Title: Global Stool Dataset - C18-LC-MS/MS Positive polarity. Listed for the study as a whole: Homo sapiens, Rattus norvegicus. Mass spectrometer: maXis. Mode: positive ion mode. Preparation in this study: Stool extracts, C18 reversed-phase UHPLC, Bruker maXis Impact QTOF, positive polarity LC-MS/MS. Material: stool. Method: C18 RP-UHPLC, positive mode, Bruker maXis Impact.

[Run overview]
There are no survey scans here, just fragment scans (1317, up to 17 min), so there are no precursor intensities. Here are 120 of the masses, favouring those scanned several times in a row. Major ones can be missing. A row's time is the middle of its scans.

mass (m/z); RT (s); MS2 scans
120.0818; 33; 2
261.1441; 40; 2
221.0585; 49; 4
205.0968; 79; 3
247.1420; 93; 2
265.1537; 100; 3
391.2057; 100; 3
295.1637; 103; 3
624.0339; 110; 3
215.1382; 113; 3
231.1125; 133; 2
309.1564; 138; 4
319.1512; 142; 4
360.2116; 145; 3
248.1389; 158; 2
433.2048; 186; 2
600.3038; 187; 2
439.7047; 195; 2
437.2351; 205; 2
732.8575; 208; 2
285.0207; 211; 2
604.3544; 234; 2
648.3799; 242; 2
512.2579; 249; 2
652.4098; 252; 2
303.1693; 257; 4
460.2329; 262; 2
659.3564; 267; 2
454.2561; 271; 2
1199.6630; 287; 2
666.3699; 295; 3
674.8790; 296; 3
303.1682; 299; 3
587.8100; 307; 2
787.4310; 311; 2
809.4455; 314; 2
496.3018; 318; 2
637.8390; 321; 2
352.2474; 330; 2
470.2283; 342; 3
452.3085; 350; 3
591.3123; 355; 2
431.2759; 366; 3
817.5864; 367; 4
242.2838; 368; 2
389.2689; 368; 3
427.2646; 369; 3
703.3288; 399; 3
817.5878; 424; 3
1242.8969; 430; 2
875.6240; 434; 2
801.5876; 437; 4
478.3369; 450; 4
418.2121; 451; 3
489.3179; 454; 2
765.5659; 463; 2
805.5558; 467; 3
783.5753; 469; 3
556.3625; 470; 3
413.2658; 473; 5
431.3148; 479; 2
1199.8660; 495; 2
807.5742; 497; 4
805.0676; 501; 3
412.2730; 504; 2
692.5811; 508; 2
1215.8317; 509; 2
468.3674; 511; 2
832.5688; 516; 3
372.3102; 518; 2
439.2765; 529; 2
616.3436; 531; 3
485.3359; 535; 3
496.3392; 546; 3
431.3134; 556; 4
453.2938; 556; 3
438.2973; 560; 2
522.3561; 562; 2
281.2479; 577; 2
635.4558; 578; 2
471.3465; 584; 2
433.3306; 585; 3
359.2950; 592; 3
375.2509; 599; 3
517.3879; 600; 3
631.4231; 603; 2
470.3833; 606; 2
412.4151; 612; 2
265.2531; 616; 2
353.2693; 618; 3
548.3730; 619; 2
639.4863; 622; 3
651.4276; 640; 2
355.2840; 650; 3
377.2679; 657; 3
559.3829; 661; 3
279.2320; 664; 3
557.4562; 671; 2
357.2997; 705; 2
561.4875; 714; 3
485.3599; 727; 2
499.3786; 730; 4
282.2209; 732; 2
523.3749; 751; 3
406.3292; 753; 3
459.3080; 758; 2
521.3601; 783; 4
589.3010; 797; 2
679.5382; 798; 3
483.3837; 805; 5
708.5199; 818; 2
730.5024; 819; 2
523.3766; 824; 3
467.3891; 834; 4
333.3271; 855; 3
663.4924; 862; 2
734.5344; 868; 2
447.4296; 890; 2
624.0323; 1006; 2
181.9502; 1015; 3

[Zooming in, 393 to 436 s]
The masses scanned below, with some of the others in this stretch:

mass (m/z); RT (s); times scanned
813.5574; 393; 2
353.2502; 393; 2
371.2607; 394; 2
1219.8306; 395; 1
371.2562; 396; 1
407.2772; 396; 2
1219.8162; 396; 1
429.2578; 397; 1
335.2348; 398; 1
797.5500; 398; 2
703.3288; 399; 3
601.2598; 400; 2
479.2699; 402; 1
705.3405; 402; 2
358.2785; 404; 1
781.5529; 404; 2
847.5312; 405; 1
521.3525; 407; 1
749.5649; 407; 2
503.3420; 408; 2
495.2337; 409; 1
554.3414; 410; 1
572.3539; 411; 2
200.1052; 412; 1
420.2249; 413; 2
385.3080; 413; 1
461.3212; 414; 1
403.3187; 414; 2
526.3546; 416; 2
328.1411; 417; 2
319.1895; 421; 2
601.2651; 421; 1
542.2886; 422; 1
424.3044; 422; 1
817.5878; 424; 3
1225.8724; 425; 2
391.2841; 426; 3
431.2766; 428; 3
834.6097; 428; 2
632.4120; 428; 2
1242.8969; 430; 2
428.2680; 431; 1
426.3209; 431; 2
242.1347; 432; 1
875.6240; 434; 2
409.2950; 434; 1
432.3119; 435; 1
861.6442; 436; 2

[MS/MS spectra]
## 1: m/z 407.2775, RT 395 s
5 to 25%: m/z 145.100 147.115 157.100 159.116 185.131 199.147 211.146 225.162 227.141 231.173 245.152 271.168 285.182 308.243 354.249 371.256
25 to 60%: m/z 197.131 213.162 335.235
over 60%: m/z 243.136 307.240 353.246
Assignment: Neutral formula C24H38O5 ([M+H]+); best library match 3-alpha-7-beta-12-keto, SMILES CC(CCC(=O)O)C1CCC2C3C(O)CC4CC(O)CCC4(C)C3CC(=O)C12C. (Steroids and steroid derivatives).
Peak formulas, by exact mass:
371.256 = C24H35O3+
353.246 = C24H33O2+
335.235 = C24H31O+
307.240 = C23H31+
245.152 = C16H21O2+
231.173 = C16H23O+
213.162 = C16H21+
199.147 = C15H19+
197.131 = C15H17+
159.116 = C12H15+
157.100 = C12H13+
147.115 = C11H15+
145.100 = C11H13+

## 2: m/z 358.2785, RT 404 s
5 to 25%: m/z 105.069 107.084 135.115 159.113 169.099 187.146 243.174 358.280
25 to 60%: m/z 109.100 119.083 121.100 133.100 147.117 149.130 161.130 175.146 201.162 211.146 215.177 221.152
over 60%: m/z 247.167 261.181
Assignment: Low-mass fragments fit 147.117 C11H15+, 133.100 C10H13+, 121.100 C9H13+, 109.100 C8H13+, 105.069 C8H9+.

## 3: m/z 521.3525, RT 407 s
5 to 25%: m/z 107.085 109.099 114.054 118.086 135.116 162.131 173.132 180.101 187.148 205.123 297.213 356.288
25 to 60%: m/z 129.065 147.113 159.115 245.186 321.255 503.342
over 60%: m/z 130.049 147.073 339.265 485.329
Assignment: Neutral losses: H2O to 503.342, 2 H2O to 485.329. Low-mass fragments fit 173.132 C13H17+, 135.116 C10H15+, 130.049 C5H8NO3+, 129.065 C5H9N2O2+, 118.086 C5H12NO2+, 114.054 C5H8NO2+, 107.085 C8H11+.

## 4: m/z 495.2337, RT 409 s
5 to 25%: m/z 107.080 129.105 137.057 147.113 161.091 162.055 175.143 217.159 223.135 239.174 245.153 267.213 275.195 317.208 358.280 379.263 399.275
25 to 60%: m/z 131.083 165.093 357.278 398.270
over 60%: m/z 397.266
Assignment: Low-mass fragments fit 161.091 C6H13N2O3+. Ranked ion formulas (unconfirmed): C25H39N2O4S2+, score 0.13.

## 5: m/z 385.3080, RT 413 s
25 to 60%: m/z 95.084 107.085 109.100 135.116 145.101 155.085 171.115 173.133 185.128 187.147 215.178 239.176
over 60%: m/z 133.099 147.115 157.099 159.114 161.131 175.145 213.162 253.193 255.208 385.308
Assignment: The ion is C26H41O2+. This scan alone may not settle the call. Much of the strong signal is not assigned to this ion.

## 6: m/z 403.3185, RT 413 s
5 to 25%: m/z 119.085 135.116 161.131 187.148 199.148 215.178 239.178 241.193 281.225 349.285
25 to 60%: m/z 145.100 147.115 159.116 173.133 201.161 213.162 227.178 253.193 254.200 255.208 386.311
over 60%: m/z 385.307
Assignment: The ion is C26H43O3+. This scan alone may not settle the call.
Peak formulas, by exact mass:
385.307 = C26H41O2+
227.178 = C17H23+
215.178 = C16H23+
199.148 = C15H19+
187.148 = C14H19+
161.131 = C12H17+
159.116 = C12H15+
145.100 = C11H13+
135.116 = C10H15+
119.085 = C9H11+
Structure candidates, most likely first:
CC(CCC(O)CCO)C1CCC2C3C(O)CC4CC(O)CCC4(C)C3CC(O)C12C as [M+H-2H2O]+: 0.18
C=C1C(O)CC(=CC=C2CCCC3(C)C2CCC3C(C)CCCC(C)O)CC1O as [M+H]+: 0.05
something else: 0.77

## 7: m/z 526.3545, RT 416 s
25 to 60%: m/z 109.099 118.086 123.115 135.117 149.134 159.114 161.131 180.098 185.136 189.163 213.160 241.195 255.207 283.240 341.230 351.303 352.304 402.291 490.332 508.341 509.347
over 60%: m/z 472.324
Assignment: [M+H]+ of C29H51NO5S; a weak lead is CSCCC(NCCCC(C)C1CCC2C3C(O)CC4CC(O)CCC4(C)C3CC(O)C12C)C(=O)O or something close to it.
Peak formulas, by exact mass:
508.341 = C29H50NO4S+
490.332 = C29H48NO3S+
472.324 = C29H46NO2S+
352.304 = C22H42NS+
351.303 = C26H39+
341.230 = C19H33O5+
283.240 = C21H31+
241.195 = C18H25+
189.163 = C14H21+
185.136 = C11H21S+
135.117 = C10H15+
118.086 = C5H12NO2+
Structure candidates for C29H51NO5S [M+H]+, most likely first:
CSCCC(NCCCC(C)C1CCC2C3C(O)CC4CC(O)CCC4(C)C3CC(O)C12C)C(=O)O: 0.24
CCC1C(O)C2C3CCC(C(C)CCC(=O)NS(=O)(=O)C(C)C)C3(C)CCC2C2(C)CCC(O)CC12: 0.11
something else: 0.65

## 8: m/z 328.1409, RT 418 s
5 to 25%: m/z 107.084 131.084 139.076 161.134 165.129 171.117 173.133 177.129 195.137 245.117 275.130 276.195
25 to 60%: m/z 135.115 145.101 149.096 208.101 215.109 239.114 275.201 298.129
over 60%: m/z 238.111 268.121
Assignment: Neutral losses: CH2O to 298.129. Low-mass fragments fit 173.133 C13H17+, 149.096 C10H13O+, 145.101 C11H13+.

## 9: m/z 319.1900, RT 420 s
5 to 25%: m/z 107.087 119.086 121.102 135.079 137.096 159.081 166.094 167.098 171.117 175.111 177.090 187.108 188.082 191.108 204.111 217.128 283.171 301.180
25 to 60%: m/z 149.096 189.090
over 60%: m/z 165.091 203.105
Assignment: Ion C19H27O4+, likely [M+H]+ of C19H26O4; structure open.
Peak formulas, by exact mass:
301.180 = C19H25O3+
189.090 = C12H13O2+
188.082 = C12H12O2+•
177.090 = C11H13O2+
175.111 = C12H15O+
171.117 = C13H15+
165.091 = C10H13O2+
159.081 = C11H11O+
149.096 = C10H13O+
137.096 = C9H13O+
135.079 = C9H11O+
121.102 = C9H13+
119.086 = C9H11+

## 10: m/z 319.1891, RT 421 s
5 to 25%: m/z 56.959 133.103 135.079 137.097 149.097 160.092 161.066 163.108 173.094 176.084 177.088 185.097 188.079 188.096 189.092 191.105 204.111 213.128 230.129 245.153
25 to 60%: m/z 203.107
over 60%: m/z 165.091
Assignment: Ion formula probably C19H27O4+.
Peak formulas, by exact mass:
245.153 = C16H21O2+
213.128 = C15H17O+
203.107 = C13H15O2+
191.105 = C12H15O2+
189.092 = C12H13O2+
165.091 = C10H13O2+
135.079 = C9H11O+

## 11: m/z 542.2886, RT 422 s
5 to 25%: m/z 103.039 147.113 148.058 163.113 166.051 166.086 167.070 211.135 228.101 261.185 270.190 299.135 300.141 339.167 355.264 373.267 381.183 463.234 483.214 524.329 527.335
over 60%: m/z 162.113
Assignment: Neutral losses: C3H9N to 483.214. Low-mass fragments fit 162.113 C7H16NO3+, 103.039 C4H7O3+.

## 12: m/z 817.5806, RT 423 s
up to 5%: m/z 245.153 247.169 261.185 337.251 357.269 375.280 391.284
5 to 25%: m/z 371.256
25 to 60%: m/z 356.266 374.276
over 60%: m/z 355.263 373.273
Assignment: The ion is C48H81O10+. Likely class: Steroids and steroid derivatives.
Peak formulas, by exact mass:
373.273 = C24H37O3+
371.256 = C24H35O3+
355.263 = C24H35O2+
337.251 = C24H33O+

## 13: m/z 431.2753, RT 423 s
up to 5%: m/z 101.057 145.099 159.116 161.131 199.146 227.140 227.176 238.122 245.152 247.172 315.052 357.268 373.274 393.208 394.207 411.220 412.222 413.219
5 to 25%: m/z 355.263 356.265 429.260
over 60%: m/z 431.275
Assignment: The ion is C24H40NaO5+.

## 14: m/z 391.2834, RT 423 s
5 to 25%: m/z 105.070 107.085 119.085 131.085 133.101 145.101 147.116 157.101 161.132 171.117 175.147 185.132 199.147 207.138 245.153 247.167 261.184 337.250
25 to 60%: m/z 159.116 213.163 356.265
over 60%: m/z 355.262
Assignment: The ion is C24H39O4+. Likely class: Steroids and steroid derivatives.
Peak formulas, by exact mass:
355.262 = C24H35O2+
337.250 = C24H33O+
261.184 = C17H25O2+
247.167 = C16H23O2+
245.153 = C16H21O2+
213.163 = C16H21+
207.138 = C13H19O2+
199.147 = C15H19+
185.132 = C14H17+
171.117 = C13H15+
161.132 = C12H17+
159.116 = C12H15+
157.101 = C12H13+
147.116 = C11H15+
145.101 = C11H13+
133.101 = C10H13+
131.085 = C10H11+
119.085 = C9H11+
107.085 = C8H11+
105.070 = C8H9+

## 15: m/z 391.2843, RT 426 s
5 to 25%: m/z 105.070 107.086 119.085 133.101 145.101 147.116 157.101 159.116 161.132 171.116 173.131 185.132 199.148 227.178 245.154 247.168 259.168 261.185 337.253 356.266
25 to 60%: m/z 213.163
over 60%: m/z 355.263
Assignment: The ion is C24H39O4+. Likely class: Steroids and steroid derivatives.
Peak formulas, by exact mass:
355.263 = C24H35O2+
337.253 = C24H33O+
261.185 = C17H25O2+
259.168 = C17H23O2+
247.168 = C16H23O2+
245.154 = C16H21O2+
227.178 = C17H23+
213.163 = C16H21+
199.148 = C15H19+
185.132 = C14H17+
173.131 = C13H17+
171.116 = C13H15+
161.132 = C12H17+
159.116 = C12H15+
157.101 = C12H13+
147.116 = C11H15+
145.101 = C11H13+
133.101 = C10H13+
119.085 = C9H11+
107.086 = C8H11+
105.070 = C8H9+

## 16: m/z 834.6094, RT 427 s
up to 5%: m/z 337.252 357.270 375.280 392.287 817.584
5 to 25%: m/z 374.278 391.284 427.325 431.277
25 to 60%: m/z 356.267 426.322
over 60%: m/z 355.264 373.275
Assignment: The ion is C48H84NO10+.

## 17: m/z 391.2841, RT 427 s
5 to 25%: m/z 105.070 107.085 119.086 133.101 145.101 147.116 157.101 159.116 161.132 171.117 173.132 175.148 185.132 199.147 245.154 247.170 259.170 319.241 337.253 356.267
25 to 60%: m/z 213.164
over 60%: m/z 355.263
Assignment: The ion is C24H39O4+. Likely class: Steroids and steroid derivatives.
Peak formulas, by exact mass:
355.263 = C24H35O2+
337.253 = C24H33O+
319.241 = C24H31+
247.170 = C16H23O2+
245.154 = C16H21O2+
213.164 = C16H21+
199.147 = C15H19+
185.132 = C14H17+
175.148 = C13H19+
173.132 = C13H17+
171.117 = C13H15+
161.132 = C12H17+
159.116 = C12H15+
157.101 = C12H13+
147.116 = C11H15+
145.101 = C11H13+
133.101 = C10H13+
119.086 = C9H11+
107.085 = C8H11+
105.070 = C8H9+

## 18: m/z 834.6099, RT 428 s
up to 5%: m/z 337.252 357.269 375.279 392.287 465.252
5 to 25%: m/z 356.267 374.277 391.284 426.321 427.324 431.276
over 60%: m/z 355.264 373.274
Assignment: The ion is C48H84NO10+. Likely class: Steroids and steroid derivatives.
Peak formulas, by exact mass:
431.276 = C26H39O5+
426.321 = C24H44NO5+
391.284 = C24H39O4+
373.274 = C24H37O3+
355.264 = C24H35O2+

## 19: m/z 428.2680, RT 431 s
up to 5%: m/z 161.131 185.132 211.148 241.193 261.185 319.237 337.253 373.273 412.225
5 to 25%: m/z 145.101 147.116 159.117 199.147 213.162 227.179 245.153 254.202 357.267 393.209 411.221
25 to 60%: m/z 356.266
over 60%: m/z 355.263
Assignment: Low-mass fragments fit 159.117 C12H15+, 147.116 C11H15+, 145.101 C11H13+.

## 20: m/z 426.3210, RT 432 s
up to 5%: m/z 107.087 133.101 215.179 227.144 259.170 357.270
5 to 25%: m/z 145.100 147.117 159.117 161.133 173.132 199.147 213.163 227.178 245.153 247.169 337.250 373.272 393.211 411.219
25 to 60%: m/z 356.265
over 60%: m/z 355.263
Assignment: C24H40O5, [M+NH4]+: cholic acid or an isomer (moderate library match). CC(CCC(=O)O)C1CCC2C3C(O)CC4CC(O)CCC4(C)C3CC(O)C12C. (Steroids and steroid derivatives).
Peak formulas, by exact mass:
355.263 = C24H35O2+
337.250 = C24H33O+
227.178 = C17H23+
215.179 = C16H23+
213.163 = C16H21+
199.147 = C15H19+
173.132 = C13H17+
161.133 = C12H17+
159.117 = C12H15+
147.117 = C11H15+
145.100 = C11H13+
133.101 = C10H13+

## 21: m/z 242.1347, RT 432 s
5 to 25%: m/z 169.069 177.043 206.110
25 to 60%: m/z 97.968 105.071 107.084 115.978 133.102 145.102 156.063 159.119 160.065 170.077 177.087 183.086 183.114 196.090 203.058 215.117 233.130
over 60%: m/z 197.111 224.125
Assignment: Neutral losses: H2O to 224.125.

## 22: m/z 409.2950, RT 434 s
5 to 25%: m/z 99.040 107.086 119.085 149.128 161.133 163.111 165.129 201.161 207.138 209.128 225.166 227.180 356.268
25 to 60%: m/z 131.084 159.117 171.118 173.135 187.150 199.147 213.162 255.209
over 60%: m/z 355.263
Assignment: Elutes with scan 20, and the two masses fit one molecule, C24H40O5, as [M+NH4]+ there and [M+H]+ here. The ion is then C24H41O5+.

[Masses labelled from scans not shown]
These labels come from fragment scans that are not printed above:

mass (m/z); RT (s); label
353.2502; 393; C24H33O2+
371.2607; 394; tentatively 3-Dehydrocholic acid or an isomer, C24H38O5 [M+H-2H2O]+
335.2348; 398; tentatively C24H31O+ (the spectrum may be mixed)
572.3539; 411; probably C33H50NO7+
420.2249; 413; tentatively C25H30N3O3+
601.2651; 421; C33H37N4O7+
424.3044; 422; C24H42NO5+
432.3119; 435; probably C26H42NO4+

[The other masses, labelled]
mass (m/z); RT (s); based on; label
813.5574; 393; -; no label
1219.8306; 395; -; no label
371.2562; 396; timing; probably [M+H-2H2O]+ of the molecule that gives 407.2772 (putatively 3-alpha-7-beta-12-keto)
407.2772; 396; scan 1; putatively 3-alpha-7-beta-12-keto, C24H38O5 [M+H]+
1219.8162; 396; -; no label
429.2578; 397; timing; probably [M+Na]+ of the molecule that gives 407.2772 (putatively 3-alpha-7-beta-12-keto)
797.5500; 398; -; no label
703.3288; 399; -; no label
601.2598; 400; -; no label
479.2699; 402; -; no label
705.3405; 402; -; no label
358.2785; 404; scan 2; no label
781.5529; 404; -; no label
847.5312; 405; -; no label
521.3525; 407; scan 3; no label
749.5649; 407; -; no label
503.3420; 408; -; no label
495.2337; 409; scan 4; no label
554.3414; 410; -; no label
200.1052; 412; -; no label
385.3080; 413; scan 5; probably C26H41O2+ (the spectrum may be mixed)
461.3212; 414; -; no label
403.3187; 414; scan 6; probably C26H43O3+
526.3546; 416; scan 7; tentatively CSCCC(NCCCC(C)C1CCC2C3C(O)CC4CC(O)CCC4(C)C3CC(O)C12C)C(=O)O or an isomer, C29H51NO5S [M+H]+
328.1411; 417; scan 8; no label
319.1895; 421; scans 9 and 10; probably C19H26O4 [M+H]+
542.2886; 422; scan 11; no label
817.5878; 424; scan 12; C48H81O10+
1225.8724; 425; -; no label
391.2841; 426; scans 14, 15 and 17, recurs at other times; C24H39O4+ (perhaps background, or a peak's tail)
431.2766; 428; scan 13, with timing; probably [M+Na]+ of the molecule that gives 426.3209 (tentatively cholic acid or an isomer)
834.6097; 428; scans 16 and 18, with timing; probably [2M+NH4]+ of the molecule that gives 426.3209 (tentatively cholic acid or an isomer)
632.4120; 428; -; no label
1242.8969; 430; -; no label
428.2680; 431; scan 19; no label
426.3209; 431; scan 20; tentatively cholic acid or an isomer, C24H40O5 [M+NH4]+
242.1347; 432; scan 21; no label
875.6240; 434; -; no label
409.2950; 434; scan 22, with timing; probably [M+H]+ of the molecule that gives 426.3209 (tentatively cholic acid or an isomer)
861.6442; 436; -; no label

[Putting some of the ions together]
- At 396 s, 3 masses probably come from one molecule, putatively 3-alpha-7-beta-12-keto (C24H38O5): 407.2772 [M+H]+, 429.2578 [M+Na]+ and 371.2562 [M+H-2H2O]+.
- At 431 s, 4 masses probably come from one molecule, tentatively cholic acid or an isomer (C24H40O5): 426.3209 [M+NH4]+, 409.2950 [M+H]+, 431.2766 [M+Na]+ and 834.6097 [2M+NH4]+.